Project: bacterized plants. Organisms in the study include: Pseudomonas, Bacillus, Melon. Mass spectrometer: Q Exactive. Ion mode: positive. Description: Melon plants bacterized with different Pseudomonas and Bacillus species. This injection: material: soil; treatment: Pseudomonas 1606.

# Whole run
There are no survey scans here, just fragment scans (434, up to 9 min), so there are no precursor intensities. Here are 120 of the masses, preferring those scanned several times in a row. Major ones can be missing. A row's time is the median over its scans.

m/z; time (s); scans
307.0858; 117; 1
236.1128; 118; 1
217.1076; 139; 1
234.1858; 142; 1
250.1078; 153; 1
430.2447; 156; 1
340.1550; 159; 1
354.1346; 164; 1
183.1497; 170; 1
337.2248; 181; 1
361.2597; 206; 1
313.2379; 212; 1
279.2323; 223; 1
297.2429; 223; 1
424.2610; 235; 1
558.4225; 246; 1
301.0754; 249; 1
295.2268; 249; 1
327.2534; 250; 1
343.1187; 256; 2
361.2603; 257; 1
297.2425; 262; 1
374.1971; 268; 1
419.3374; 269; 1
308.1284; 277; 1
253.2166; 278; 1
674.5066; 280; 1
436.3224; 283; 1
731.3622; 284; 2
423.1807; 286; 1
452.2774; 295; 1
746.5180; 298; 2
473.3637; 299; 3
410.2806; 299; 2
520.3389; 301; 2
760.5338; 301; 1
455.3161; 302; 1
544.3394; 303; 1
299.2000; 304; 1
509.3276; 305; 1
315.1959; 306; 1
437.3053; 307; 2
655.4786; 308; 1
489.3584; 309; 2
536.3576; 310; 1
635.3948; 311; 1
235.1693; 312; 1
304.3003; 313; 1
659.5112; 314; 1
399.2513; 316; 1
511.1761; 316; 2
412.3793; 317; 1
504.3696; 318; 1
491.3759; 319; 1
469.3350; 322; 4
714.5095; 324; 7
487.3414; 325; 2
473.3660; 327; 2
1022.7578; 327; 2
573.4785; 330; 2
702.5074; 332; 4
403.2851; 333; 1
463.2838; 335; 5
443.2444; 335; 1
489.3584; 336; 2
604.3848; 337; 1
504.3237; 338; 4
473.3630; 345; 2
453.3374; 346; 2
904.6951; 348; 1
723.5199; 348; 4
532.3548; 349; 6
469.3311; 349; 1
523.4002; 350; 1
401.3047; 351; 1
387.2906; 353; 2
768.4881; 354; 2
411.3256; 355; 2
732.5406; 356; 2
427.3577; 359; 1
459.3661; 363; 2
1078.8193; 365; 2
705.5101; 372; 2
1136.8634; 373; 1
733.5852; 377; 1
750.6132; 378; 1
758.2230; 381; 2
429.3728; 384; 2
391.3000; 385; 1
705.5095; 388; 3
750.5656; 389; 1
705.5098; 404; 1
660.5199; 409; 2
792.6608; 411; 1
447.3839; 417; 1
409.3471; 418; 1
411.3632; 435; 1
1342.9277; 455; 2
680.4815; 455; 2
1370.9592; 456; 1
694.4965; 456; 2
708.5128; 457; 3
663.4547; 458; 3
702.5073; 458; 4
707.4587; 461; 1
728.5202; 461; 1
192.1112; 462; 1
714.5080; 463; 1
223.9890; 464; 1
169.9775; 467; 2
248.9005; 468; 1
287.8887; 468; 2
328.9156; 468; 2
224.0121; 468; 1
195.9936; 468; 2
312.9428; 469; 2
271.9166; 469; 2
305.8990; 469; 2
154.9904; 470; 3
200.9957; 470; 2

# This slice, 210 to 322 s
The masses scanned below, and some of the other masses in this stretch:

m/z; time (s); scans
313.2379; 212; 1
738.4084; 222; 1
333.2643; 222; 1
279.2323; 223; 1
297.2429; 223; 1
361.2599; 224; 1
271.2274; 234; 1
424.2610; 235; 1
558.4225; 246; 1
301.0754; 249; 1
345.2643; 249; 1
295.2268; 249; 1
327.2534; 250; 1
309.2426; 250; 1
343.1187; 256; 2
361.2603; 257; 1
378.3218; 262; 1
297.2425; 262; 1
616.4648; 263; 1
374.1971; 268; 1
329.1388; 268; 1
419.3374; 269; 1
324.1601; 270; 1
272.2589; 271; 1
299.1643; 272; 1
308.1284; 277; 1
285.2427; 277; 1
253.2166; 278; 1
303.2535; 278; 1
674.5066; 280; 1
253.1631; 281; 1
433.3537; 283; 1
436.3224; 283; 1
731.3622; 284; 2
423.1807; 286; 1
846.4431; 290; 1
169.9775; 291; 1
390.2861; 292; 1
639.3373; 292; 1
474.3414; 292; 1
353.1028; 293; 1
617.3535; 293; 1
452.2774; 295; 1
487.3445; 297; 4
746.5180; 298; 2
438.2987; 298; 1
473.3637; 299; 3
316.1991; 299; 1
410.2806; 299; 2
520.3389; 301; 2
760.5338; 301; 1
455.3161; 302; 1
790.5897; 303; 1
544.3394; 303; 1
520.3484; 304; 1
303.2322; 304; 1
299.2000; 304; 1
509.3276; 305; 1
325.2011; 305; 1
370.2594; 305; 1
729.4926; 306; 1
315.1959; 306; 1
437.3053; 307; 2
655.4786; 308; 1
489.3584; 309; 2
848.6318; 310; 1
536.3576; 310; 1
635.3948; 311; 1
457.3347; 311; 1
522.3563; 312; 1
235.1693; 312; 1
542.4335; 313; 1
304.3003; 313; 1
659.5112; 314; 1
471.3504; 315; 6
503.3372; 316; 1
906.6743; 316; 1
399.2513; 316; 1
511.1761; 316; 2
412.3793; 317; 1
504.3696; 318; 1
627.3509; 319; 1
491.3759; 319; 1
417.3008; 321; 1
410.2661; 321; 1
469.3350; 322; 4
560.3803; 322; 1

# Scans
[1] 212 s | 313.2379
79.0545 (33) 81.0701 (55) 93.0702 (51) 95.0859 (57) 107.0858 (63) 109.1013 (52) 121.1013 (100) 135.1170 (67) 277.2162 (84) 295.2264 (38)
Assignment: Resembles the [M+H-H2O]+ spectrum of FA 18:2;O3 (m/z 311.2217); the precursor differs by +H2. (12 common, 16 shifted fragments) Ion formula C18H33O4+. Suggests two more hydrogens (a reduced form). The formula is firmer than the structure.
Assigned peaks:
  79.0545: C6H7+
  81.0701: C6H9+
  93.0702: C7H9+
  95.0859: C7H11+
  107.0858: C8H11+
  109.1013: C8H13+
  135.1170: C10H15+ (C8H18O4 lost)
  277.2162: C18H29O2+ (2 H2O lost)
  295.2264: C18H31O3+ (H2O lost)

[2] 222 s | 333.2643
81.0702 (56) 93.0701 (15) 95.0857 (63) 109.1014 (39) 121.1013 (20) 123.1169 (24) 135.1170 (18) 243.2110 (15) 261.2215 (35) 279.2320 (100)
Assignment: Likely formula C18H36O5 ([M+H]+, ion C18H37O5+). (p = 1.00). Class: Fatty Acyls.
Assigned peaks:
  81.0702: C6H9+
  93.0701: C7H9+
  95.0857: C7H11+
  109.1014: C8H13+
  123.1169: C9H15+
  135.1170: C10H15+
  243.2110: C18H27+
  261.2215: C18H29O+
  279.2320: C18H31O2+ (3 H2O lost)

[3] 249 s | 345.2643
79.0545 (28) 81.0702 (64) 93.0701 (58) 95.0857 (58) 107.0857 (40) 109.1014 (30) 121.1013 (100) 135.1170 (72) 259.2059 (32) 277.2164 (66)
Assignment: A weak lead: FA 18:1;O3 methyl ester, C19H36O5, [M+H]+. (p = 0.53).
Assigned peaks:
  79.0545: C6H7+
  81.0702: C6H9+
  93.0701: C7H9+
  95.0857: C7H11+
  107.0857: C8H11+
  109.1014: C8H13+
  135.1170: C10H15+
  259.2059: C18H27O+
  277.2164: C18H29O2+

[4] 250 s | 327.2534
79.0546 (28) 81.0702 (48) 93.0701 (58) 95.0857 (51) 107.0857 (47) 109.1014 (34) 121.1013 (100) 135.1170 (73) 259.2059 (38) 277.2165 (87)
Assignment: Elutes with scan 3, and the two masses fit one molecule, C19H36O5, as [M+H]+ there and [M+H-H2O]+ here. That would make the ion C19H35O4+.
Assigned peaks:
  79.0546: C6H7+
  81.0702: C6H9+
  93.0701: C7H9+
  95.0857: C7H11+
  107.0857: C8H11+
  109.1014: C8H13+
  135.1170: C10H15+ (C9H20O4 lost)

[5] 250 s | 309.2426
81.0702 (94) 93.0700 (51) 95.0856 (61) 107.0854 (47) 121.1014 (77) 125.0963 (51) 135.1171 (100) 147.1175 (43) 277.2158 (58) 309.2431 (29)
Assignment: Comes out with scan 3, and the two masses fit one molecule, C19H36O5, as [M+H]+ there and [M+H-2H2O]+ here. The ion is then C19H33O3+.
Assigned peaks:
  81.0702: C6H9+
  93.0700: C7H9+
  95.0856: C7H11+
  107.0854: C8H11+
  125.0963: C8H13O+ (C11H20O2 lost)
  135.1171: C10H15+ (C9H18O3 lost)
  147.1175: C11H15+ (C8H18O3 lost)
  309.2431: C19H33O3+ (precursor)

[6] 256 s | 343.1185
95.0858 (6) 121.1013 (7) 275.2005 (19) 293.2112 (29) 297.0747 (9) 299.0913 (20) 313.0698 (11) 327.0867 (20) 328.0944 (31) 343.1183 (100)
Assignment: Likely formula C19H18O6 ([M+H]+, ion C19H19O6+). (p = 0.97). Class: Flavonoids.
Assigned peaks:
  95.0858: C7H11+
  297.0747: C17H13O5+ (C2H6O lost)
  299.0913: C17H15O5+ (C2H4O lost)
  313.0698: C17H13O6+ (C2H6 lost)
  327.0867: C18H15O6+ (CH4 lost)
  328.0944: C18H16O6+•
  343.1183: C19H19O6+ (precursor)

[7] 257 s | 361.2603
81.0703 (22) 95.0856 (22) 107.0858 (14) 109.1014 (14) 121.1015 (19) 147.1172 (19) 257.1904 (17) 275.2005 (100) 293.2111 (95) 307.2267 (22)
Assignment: Likely formula C19H36O6 ([M+H]+, ion C19H37O6+). (p = 0.95). Class: Fatty Acyls.
Assigned peaks:
  81.0703: C6H9+
  95.0856: C7H11+
  107.0858: C8H11+
  109.1014: C8H13+
  147.1172: C11H15+
  257.1904: C18H25O+
  275.2005: C18H27O2+
  293.2111: C18H29O3+
  307.2267: C19H31O3+ (3 H2O lost)

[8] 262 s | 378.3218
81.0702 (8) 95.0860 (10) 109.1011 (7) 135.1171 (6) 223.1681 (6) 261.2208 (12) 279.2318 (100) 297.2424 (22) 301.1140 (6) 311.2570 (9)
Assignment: Composition C20H44NO5+; not identified further. (p = 0.99). Class: Fatty Acyls.
Assigned peaks:
  81.0702: C6H9+
  95.0860: C7H11+
  109.1011: C8H13+
  135.1171: C10H15+
  261.2208: C18H29O+
  279.2318: C18H31O2+
  297.2424: C18H33O3+
  311.2570: C19H35O3+

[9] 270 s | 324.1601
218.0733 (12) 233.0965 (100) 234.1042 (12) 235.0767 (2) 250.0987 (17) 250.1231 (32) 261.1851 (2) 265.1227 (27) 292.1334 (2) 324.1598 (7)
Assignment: Likely formula C20H21NO3 ([M+H]+, ion C20H22NO3+). (p = 0.96).
Possible structures for C20H21NO3 [M+H]+ (probability):
  N-Acetylnornuciferine, COc1cc2c3c(c1OC)-c1ccccc1CC3N(C(C)=O)CC2 (0.36)
  N-[2-(3,4-dimethoxyphenanthren-1-yl)ethyl]acetamide, COc1cc(CCNC(C)=O)c2ccc3ccccc3c2c1OC (0.04)
  something else (0.60)
Assigned peaks:
  218.0733: C16H10O+•
  233.0965: C17H13O+ (C3H9NO2 lost)
  234.1042: C17H14O+•
  250.0987: C17H14O2+•
  250.1231: C17H16NO+ (C3H6O2 lost)
  265.1227: C18H17O2+ (C2H5NO lost)
  324.1598: C20H22NO3+ (precursor)

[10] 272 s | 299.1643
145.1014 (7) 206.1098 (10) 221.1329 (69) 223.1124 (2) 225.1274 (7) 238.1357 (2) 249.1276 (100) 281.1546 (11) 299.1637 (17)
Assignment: Composition C19H23O3+; not identified further. (p = 0.99).
Assigned peaks:
  145.1014: C11H13+ (C8H10O3 lost)
  221.1329: C17H17+ (C2H6O3 lost)
  225.1274: C16H17O+ (C3H6O2 lost)
  249.1276: C18H17O+
  281.1546: C19H21O2+ (H2O lost)
  299.1637: C19H23O3+ (precursor)

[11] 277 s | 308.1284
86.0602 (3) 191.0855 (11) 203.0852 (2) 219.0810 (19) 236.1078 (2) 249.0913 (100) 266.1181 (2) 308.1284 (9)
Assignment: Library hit: N-acetylanonaine; C19H17NO3; [M+H]+; CC(=O)N1CCc2cc3c(c4c2C1Cc1ccccc1-4)OCO3. Compound class: Aporphines.
Assigned peaks:
  191.0855: C15H11+ (C4H7NO3 lost)
  203.0852: C16H11+ (C3H7NO3 lost)
  219.0810: C16H11O+ (C3H7NO2 lost)
  236.1078: C16H14NO+ (C3H4O2 lost)
  249.0913: C17H13O2+ (C2H5NO lost)
  266.1181: C17H16NO2+ (C2H2O lost)
  308.1284: C19H18NO3+ (precursor)

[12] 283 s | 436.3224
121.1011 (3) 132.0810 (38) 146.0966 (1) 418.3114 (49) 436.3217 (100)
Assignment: Likely formula C29H41NO2 ([M+H]+, ion C29H42NO2+). (p = 0.86).
Possible structures for C29H41NO2 [M+H]+ (probability):
  CC(=O)C1C(c2ccc(N(C)C)cc2)CC2C3CC=C4CC(O)CCC4(C)C3CCC21C (0.12)
  CN(C)c1ccc(C2CC3(C)C(CCC3(O)C=CCO)C3CCC4=CCCCC4C23)cc1 (0.05)
  something else (0.83)
Assigned peaks:
  132.0810: C9H10N+
  418.3114: C29H40NO+ (H2O lost)
  436.3217: C29H42NO2+ (precursor)

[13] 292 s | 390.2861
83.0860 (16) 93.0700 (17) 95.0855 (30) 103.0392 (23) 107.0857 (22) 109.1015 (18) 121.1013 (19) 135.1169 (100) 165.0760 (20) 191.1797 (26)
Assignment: Likely formula C20H36O6 ([M+NH4]+, ion C20H40NO6+). (p = 0.98).
Assigned peaks:
  83.0860: C6H11+
  93.0700: C7H9+
  95.0855: C7H11+
  103.0392: C4H7O3+
  107.0857: C8H11+
  109.1015: C8H13+
  135.1169: C10H15+
  165.0760: C6H13O5+
  191.1797: C14H23+

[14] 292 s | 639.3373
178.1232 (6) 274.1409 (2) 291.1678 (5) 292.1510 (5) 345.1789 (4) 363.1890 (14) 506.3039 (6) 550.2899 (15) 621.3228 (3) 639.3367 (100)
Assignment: Ranked ion formulas (unconfirmed): C32H48N4NaO8+, score 0.17. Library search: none.

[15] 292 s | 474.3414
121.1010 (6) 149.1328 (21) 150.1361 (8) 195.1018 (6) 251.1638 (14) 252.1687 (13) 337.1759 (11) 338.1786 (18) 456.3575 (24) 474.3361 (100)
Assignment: Small ions: 149.1328 C11H17+. No formula scored well. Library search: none.

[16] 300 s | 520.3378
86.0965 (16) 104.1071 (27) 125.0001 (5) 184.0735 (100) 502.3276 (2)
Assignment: lysophosphatidylcholine; LPC 18:2; C26H50NO7P; [M+H]+.
Assigned peaks:
  86.0965: C5H12N+
  104.1071: C5H14NO+
  125.0001: C2H6O4P+
  184.0735: C5H15NO4P+

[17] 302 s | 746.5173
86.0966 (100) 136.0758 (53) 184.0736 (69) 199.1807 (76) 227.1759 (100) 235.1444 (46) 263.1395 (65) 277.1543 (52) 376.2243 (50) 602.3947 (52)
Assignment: The ion is best explained as C43H73NO7P+.
Assigned peaks:
  86.0966: C5H12N+
  136.0758: C8H10NO+
  184.0736: C5H15NO4P+
  376.2243: C18H35NO5P+
  602.3947: C35H57NO5P+ (C8H16O2 lost)

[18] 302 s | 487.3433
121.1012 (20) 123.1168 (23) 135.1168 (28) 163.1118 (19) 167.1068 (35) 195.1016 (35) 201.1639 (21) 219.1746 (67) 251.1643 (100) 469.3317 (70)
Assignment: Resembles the [M+H-H2O]+ spectrum of Asiatic Acid (CC1CCC2(C(=O)O)CCC3(C)C(=CCC4C5(C)CC(O)C(O)C(C)(CO)C5CCC43C)C2C1C, m/z 471.3469); the precursor differs by +O. (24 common, 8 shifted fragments) Ion formula C30H47O5+. Probably an extra oxygen (hydroxylated or oxidized form); the site is not known. The link is tentative.
Assigned peaks:
  123.1168: C9H15+
  135.1168: C10H15+
  163.1118: C11H15O+
  167.1068: C10H15O2+
  195.1016: C11H15O3+
  201.1639: C15H21+
  219.1746: C15H23O+
  251.1643: C15H23O3+
  469.3317: C30H45O4+ (H2O lost)

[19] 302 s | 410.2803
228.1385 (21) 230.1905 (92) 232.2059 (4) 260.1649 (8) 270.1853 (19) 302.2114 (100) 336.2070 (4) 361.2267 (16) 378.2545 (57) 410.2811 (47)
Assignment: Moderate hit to Marineosin a, COC1CC(c2ccc[nH]2)=NC12OC(C)CC1CCCCCCCc3ccc([nH]3)C12; C25H35N3O2 as [M+H]+. The formula is firmer than the structure. Compound class: Organoheterocyclic compounds / Oxanes.
Assigned peaks:
  228.1385: C15H18NO+ (C10H18N2O lost)
  230.1905: C16H24N+ (C9H12N2O2 lost)
  232.2059: C16H26N+ (C9H10N2O2 lost)
  260.1649: C16H22NO2+ (C9H14N2 lost)
  270.1853: C18H24NO+ (C7H12N2O lost)
  302.2114: C19H28NO2+ (C6H8N2 lost)
  336.2070: C21H26N3O+ (C4H10O lost)
  361.2267: C24H29N2O+
  378.2545: C24H32N3O+ (CH4O lost)
  410.2811: C25H36N3O2+ (precursor)

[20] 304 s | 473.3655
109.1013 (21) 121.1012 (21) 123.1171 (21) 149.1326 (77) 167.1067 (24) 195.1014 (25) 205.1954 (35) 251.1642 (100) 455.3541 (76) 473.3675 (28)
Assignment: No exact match. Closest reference: Asiatic Acid, CC1CCC2(C(=O)O)CCC3(C)C(=CCC4C5(C)CC(O)C(O)C(C)(CO)C5CCC43C)C2C1C ([M+H-H2O]+ 471.3469), shifted by +2.0157 (+H2). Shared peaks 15, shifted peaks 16. That gives C30H49O4+. Treat the relationship as a lead only.
Assigned peaks:
  109.1013: C8H13+
  123.1171: C9H15+
  149.1326: C11H17+
  167.1067: C10H15O2+
  195.1014: C11H15O3+
  205.1954: C15H25+
  251.1642: C15H23O3+
  455.3541: C30H47O3+ (H2O lost)
  473.3675: C30H49O4+ (precursor)

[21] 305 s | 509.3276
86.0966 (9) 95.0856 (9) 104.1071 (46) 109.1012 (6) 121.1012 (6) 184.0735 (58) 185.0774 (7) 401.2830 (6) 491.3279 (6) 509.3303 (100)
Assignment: Small ions: 109.1012 C8H13+, 104.1071 C5H14NO+, 95.0856 C7H11+, 86.0966 C5H12N+. No formula scored well. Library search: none.

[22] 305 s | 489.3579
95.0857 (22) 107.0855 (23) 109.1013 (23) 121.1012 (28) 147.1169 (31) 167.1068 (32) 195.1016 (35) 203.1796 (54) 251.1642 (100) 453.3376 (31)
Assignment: Composition C30H49O5+; not identified further. (p = 1.00).
Assigned peaks:
  95.0857: C7H11+
  107.0855: C8H11+
  109.1013: C8H13+
  147.1169: C11H15+
  167.1068: C10H15O2+
  195.1016: C11H15O3+
  203.1796: C15H23+
  251.1642: C15H23O3+
  453.3376: C30H45O3+ (2 H2O lost)

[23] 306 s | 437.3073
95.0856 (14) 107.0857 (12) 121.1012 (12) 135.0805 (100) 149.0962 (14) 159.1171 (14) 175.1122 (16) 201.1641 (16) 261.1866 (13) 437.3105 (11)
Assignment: Composition C29H41O3+; not identified further. (p = 0.98).
Assigned peaks:
  95.0856: C7H11+
  107.0857: C8H11+
  135.0805: C9H11O+
  149.0962: C10H13O+
  159.1171: C12H15+
  175.1122: C12H15O+
  201.1641: C15H21+
  261.1866: C17H25O2+ (C12H16O lost)
  437.3105: C29H41O3+ (precursor)

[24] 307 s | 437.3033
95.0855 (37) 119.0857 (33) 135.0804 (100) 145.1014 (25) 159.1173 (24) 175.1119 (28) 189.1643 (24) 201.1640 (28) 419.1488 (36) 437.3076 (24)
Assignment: Composition C29H41O3+; not identified further. (p = 1.00).
Assigned peaks:
  95.0855: C7H11+
  119.0857: C9H11+
  135.0804: C9H11O+
  145.1014: C11H13+
  159.1173: C12H15+
  175.1119: C12H15O+
  189.1643: C14H21+
  201.1640: C15H21+
  437.3076: C29H41O3+ (precursor)

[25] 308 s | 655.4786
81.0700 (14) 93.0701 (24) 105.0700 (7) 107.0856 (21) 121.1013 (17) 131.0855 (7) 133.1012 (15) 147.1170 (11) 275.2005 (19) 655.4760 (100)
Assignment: Ranked ion formulas (unconfirmed): C37H67O9+, score 0.75. If right, neutral C37H66O9, [M+H]+. If C37H67O9+: fragment formulas: 275.2005 C18H27O2+, 147.1170 C11H15+, 133.1012 C10H13+, 131.0855 C10H11+, 107.0856 C8H11+, 105.0700 C8H9+, 93.0701 C7H9+, 81.0700 C6H9+. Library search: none.

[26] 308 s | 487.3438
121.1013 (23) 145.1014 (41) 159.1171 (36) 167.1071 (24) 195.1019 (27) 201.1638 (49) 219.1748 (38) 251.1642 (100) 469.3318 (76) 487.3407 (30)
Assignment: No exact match. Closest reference: Asiatic Acid, CC1CCC2(C(=O)O)CCC3(C)C(=CCC4C5(C)CC(O)C(O)C(C)(CO)C5CCC43C)C2C1C ([M+H-H2O]+ 471.3469), shifted by +15.9949 (+O). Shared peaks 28, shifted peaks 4. That gives C30H47O5+. The scaffold is a hypothesis.
Assigned peaks:
  145.1014: C11H13+
  159.1171: C12H15+
  167.1071: C10H15O2+
  195.1019: C11H15O3+
  201.1638: C15H21+
  219.1748: C15H23O+
  251.1642: C15H23O3+
  469.3318: C30H45O4+ (H2O lost)
  487.3407: C30H47O5+ (precursor)

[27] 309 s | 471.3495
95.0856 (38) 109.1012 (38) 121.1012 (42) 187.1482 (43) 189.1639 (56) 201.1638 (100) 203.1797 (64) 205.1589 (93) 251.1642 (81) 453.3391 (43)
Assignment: Composition C30H47O4+; not identified further. (p = 1.00). Class: Prenol lipids.
Assigned peaks:
  95.0856: C7H11+
  109.1012: C8H13+
  187.1482: C14H19+
  189.1639: C14H21+
  201.1638: C15H21+
  203.1797: C15H23+
  205.1589: C14H21O+
  251.1642: C15H23O3+
  453.3391: C30H45O3+ (H2O lost)

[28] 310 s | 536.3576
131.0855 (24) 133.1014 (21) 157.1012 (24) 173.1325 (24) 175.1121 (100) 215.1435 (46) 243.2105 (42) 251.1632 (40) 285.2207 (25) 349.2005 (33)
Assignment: Small ions: 173.1325 C13H17+, 157.1012 C12H13+, 133.1014 C10H13+, 131.0855 C10H11+. Ranked ion formulas (unconfirmed): C30H50NO7+, score 0.46. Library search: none.

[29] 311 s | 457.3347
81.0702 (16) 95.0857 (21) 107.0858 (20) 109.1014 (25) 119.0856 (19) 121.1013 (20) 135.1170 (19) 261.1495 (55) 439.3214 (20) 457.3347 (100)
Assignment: Best ion formula, uncertain: C29H45O4+. Another ion of the same compound would help confirm this. (p = 0.72).
Assigned peaks:
  81.0702: C6H9+
  95.0857: C7H11+
  107.0858: C8H11+
  109.1014: C8H13+
  119.0856: C9H11+
  135.1170: C10H15+
  261.1495: C16H21O3+ (C13H24O lost)
  439.3214: C29H43O3+ (H2O lost)
  457.3347: C29H45O4+ (precursor)

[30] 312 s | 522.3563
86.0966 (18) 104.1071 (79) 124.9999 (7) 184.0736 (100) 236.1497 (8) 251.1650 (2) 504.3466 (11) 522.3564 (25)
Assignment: Level 3: LPC 18:1 | C26H52NO7P | [M+H]+.
Assigned peaks:
  86.0966: C5H12N+
  104.1071: C5H14NO+
  124.9999: C2H6O4P+
  184.0736: C5H15NO4P+
  504.3466: C26H51NO6P+ (H2O lost)
  522.3564: C26H53NO7P+ (precursor)

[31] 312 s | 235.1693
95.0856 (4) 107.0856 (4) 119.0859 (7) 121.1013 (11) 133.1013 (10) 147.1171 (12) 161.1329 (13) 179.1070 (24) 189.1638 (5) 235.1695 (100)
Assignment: Composition C15H23O2+; not identified further. (p = 1.00).
Assigned peaks:
  95.0856: C7H11+ (C8H12O2 lost)
  107.0856: C8H11+ (C7H12O2 lost)
  119.0859: C9H11+ (C6H12O2 lost)
  133.1013: C10H13+ (C5H10O2 lost)
  147.1171: C11H15+ (C4H8O2 lost)
  161.1329: C12H17+ (C3H6O2 lost)
  179.1070: C11H15O2+ (C4H8 lost)
  189.1638: C14H21+ (CH2O2 lost)
  235.1695: C15H23O2+ (precursor)

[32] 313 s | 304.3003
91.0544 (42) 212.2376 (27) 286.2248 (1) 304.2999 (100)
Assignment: Composition C21H38N+; not identified further. (p = 1.00). Class: Benzene and substituted derivatives.
Assigned peaks:
  91.0544: C7H7+
  212.2376: C14H30N+ (C7H8 lost)
  304.2999: C21H38N+ (precursor)

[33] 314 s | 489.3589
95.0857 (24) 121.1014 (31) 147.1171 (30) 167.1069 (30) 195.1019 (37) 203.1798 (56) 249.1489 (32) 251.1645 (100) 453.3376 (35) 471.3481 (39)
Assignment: Composition C30H49O5+; not identified further. (p = 1.00).
Assigned peaks:
  95.0857: C7H11+
  147.1171: C11H15+
  167.1069: C10H15O2+
  195.1019: C11H15O3+
  203.1798: C15H23+
  249.1489: C15H21O3+
  251.1645: C15H23O3+
  453.3376: C30H45O3+ (2 H2O lost)
  471.3481: C30H47O4+ (H2O lost)

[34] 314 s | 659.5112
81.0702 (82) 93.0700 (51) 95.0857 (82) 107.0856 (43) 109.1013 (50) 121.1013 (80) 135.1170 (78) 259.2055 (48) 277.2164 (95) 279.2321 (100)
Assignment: Ranked ion formulas (unconfirmed): C37H71O9+, score 0.78. If right, neutral C37H70O9, [M+H]+. If C37H71O9+: fragment formulas: 279.2321 C18H31O2+, 277.2164 C18H29O2+, 259.2055 C18H27O+, 135.1170 C10H15+, 109.1013 C8H13+, 107.0856 C8H11+, 95.0857 C7H11+, 93.0700 C7H9+, 81.0702 C6H9+. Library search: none.

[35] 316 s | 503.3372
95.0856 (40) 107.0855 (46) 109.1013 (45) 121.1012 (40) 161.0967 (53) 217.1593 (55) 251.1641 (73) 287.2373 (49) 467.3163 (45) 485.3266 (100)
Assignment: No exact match. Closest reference: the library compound, CC(=CCCC(CO)C1CCC2(C)C3=C(CCC12C)C1(C)CCC(=O)C(C)(C)C1CC3)C(=O)O ([M+H]+ 471.3469), shifted by +31.9898 (+O2). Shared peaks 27, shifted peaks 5. Likely C30H46O6, observed as [M+H]+. The link is tentative.
Assigned peaks:
  95.0856: C7H11+
  107.0855: C8H11+
  109.1013: C8H13+
  161.0967: C11H13O+
  217.1593: C15H21O+
  251.1641: C15H23O3+
  467.3163: C30H43O4+ (2 H2O lost)
  485.3266: C30H45O5+ (H2O lost)

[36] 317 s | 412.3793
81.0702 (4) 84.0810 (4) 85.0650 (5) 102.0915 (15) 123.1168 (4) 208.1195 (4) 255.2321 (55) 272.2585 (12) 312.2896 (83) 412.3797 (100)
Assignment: Likely formula C25H49NO3 ([M+H]+, ion C25H50NO3+). (p = 0.90). Class: Fatty Acyls.
Possible structures for C25H49NO3 [M+H]+ (probability):
  CCCCCCCCCCCCCC(=O)OCCN1C(C)(C)CC(O)CC1(C)C (in silico) (0.18)
  something else (0.82)
Assigned peaks:
  81.0702: C6H9+
  84.0810: C5H10N+
  85.0650: C5H9O+
  102.0915: C5H12NO+
  123.1168: C9H15+
  255.2321: C16H31O2+ (C9H19NO lost)
  272.2585: C16H34NO2+ (C9H16O lost)
  312.2896: C19H38NO2+ (C6H12O lost)
  412.3797: C25H50NO3+ (precursor)

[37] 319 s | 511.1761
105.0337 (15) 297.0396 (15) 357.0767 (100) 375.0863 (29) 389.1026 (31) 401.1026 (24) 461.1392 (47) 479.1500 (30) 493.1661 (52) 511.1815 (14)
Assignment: Likely formula C31H26O7 ([M+H]+, ion C31H27O7+). (p = 0.92).
Assigned peaks:
  105.0337: C7H5O+
  297.0396: C16H9O6+
  357.0767: C22H13O5+ (C9H14O2 lost)
  375.0863: C22H15O6+ (C9H12O lost)
  389.1026: C23H17O6+ (C8H10O lost)
  401.1026: C24H17O6+ (C7H10O lost)
  461.1392: C30H21O5+
  479.1500: C30H23O6+ (CH4O lost)
  493.1661: C31H25O6+ (H2O lost)
  511.1815: C31H27O7+ (precursor)

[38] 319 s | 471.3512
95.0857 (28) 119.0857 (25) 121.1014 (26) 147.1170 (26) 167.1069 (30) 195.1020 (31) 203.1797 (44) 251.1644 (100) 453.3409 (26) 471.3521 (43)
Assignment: Composition C30H47O4+; not identified further. (p = 1.00).
Assigned peaks:
  95.0857: C7H11+
  119.0857: C9H11+
  147.1170: C11H15+
  167.1069: C10H15O2+
  195.1020: C11H15O3+
  203.1797: C15H23+
  251.1644: C15H23O3+
  471.3521: C30H47O4+ (precursor)

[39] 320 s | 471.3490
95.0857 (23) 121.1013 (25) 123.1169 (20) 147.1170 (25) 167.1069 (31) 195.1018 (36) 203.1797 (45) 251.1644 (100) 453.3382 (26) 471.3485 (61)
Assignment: Composition C30H47O4+; not identified further. (p = 1.00).
Assigned peaks:
  95.0857: C7H11+
  123.1169: C9H15+
  147.1170: C11H15+
  167.1069: C10H15O2+
  195.1018: C11H15O3+
  203.1797: C15H23+
  251.1644: C15H23O3+
  453.3382: C30H45O3+ (H2O lost)
  471.3485: C30H47O4+ (precursor)

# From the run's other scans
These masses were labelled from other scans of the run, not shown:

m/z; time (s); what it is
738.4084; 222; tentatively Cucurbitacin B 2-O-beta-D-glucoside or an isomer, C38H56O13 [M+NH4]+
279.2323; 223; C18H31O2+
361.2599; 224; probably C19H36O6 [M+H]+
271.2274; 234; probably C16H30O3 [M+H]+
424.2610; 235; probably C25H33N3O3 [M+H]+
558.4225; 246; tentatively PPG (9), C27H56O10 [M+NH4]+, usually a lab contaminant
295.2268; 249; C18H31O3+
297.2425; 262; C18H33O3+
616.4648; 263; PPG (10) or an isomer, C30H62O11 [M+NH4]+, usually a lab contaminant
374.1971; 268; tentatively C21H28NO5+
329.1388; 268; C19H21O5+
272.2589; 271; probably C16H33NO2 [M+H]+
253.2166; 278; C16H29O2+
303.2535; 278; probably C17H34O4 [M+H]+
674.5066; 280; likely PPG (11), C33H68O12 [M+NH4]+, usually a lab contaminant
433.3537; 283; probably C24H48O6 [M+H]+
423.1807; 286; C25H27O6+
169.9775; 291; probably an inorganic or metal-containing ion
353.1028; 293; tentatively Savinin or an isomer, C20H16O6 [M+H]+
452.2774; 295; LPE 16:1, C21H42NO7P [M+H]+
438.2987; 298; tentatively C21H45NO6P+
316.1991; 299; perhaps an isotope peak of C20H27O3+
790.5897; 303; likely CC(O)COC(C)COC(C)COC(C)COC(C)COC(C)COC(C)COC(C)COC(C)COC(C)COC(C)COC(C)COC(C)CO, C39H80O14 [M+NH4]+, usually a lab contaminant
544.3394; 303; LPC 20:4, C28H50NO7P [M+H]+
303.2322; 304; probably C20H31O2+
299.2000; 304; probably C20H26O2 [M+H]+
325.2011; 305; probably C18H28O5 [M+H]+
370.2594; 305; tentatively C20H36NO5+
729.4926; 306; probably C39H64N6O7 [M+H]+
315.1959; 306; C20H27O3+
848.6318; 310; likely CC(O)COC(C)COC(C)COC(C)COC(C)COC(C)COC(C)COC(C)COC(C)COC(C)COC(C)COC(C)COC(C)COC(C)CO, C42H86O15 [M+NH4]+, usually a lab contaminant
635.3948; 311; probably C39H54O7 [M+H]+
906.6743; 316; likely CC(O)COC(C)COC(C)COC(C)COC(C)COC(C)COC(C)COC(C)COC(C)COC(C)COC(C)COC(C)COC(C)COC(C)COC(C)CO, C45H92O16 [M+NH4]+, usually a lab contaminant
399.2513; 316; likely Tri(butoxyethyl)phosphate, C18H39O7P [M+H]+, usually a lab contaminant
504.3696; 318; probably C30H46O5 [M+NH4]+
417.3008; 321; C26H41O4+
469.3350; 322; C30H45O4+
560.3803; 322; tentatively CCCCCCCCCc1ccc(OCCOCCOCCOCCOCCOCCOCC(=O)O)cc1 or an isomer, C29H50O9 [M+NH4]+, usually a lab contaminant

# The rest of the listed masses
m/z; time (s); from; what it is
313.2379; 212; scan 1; C18H33O4+
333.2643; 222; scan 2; probably C18H36O5 [M+H]+
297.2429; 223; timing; probably [M+H-2H2O]+ of the molecule that gives 333.2643 (C18H36O5)
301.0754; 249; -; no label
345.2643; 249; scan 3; tentatively FA 18:1;O3 methyl ester, C19H36O5 [M+H]+
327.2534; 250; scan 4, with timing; probably [M+H-H2O]+ of the molecule that gives 345.2643 (tentatively FA 18:1;O3 methyl ester)
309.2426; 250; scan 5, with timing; probably [M+H-2H2O]+ of the molecule that gives 345.2643 (tentatively FA 18:1;O3 methyl ester)
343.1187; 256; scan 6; probably C19H18O6 [M+H]+
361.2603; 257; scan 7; probably C19H36O6 [M+H]+
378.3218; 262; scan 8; C20H44NO5+
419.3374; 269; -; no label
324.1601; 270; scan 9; probably C20H21NO3 [M+H]+
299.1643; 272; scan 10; C19H23O3+
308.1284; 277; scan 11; putatively N-acetylanonaine, C19H17NO3 [M+H]+
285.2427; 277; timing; probably [M+H-H2O]+ of the molecule that gives 303.2535 (C17H34O4)
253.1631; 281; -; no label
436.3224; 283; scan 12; probably C29H41NO2 [M+H]+
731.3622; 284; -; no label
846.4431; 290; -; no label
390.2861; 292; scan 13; probably C20H36O6 [M+NH4]+
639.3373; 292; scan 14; no label
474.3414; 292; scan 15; no label
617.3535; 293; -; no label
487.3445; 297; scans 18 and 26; C30H47O5+
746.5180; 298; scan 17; C43H73NO7P+
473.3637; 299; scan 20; C30H49O4+
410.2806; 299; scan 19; tentatively Marineosin a or an isomer, C25H35N3O2 [M+H]+
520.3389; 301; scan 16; LPC 18:2, C26H50NO7P [M+H]+
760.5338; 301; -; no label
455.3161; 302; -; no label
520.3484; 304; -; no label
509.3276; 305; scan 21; no label
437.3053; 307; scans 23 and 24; C29H41O3+
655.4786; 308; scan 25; no label
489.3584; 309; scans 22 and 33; C30H49O5+
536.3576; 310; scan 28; no label
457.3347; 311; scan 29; tentatively C29H45O4+
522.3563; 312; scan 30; LPC 18:1, C26H52NO7P [M+H]+
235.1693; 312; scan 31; C15H23O2+
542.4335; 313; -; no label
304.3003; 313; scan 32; C21H38N+
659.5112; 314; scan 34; no label
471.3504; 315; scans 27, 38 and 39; C30H47O4+
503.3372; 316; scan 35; probably C30H46O6 [M+H]+
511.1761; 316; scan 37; probably C31H26O7 [M+H]+
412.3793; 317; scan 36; probably C25H49NO3 [M+H]+
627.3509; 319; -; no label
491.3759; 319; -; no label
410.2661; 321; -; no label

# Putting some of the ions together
- At 222 s, 2 masses probably come from one molecule, C18H36O5: 333.2643 [M+H]+ and 297.2429 [M+H-2H2O]+.
- At 249 s, 3 masses probably come from one molecule, tentatively FA 18:1;O3 methyl ester (C19H36O5): 345.2643 [M+H]+, 327.2534 [M+H-H2O]+ and 309.2426 [M+H-2H2O]+.
- At 278 s, 2 masses probably come from one molecule, C17H34O4: 303.2535 [M+H]+ and 285.2427 [M+H-H2O]+.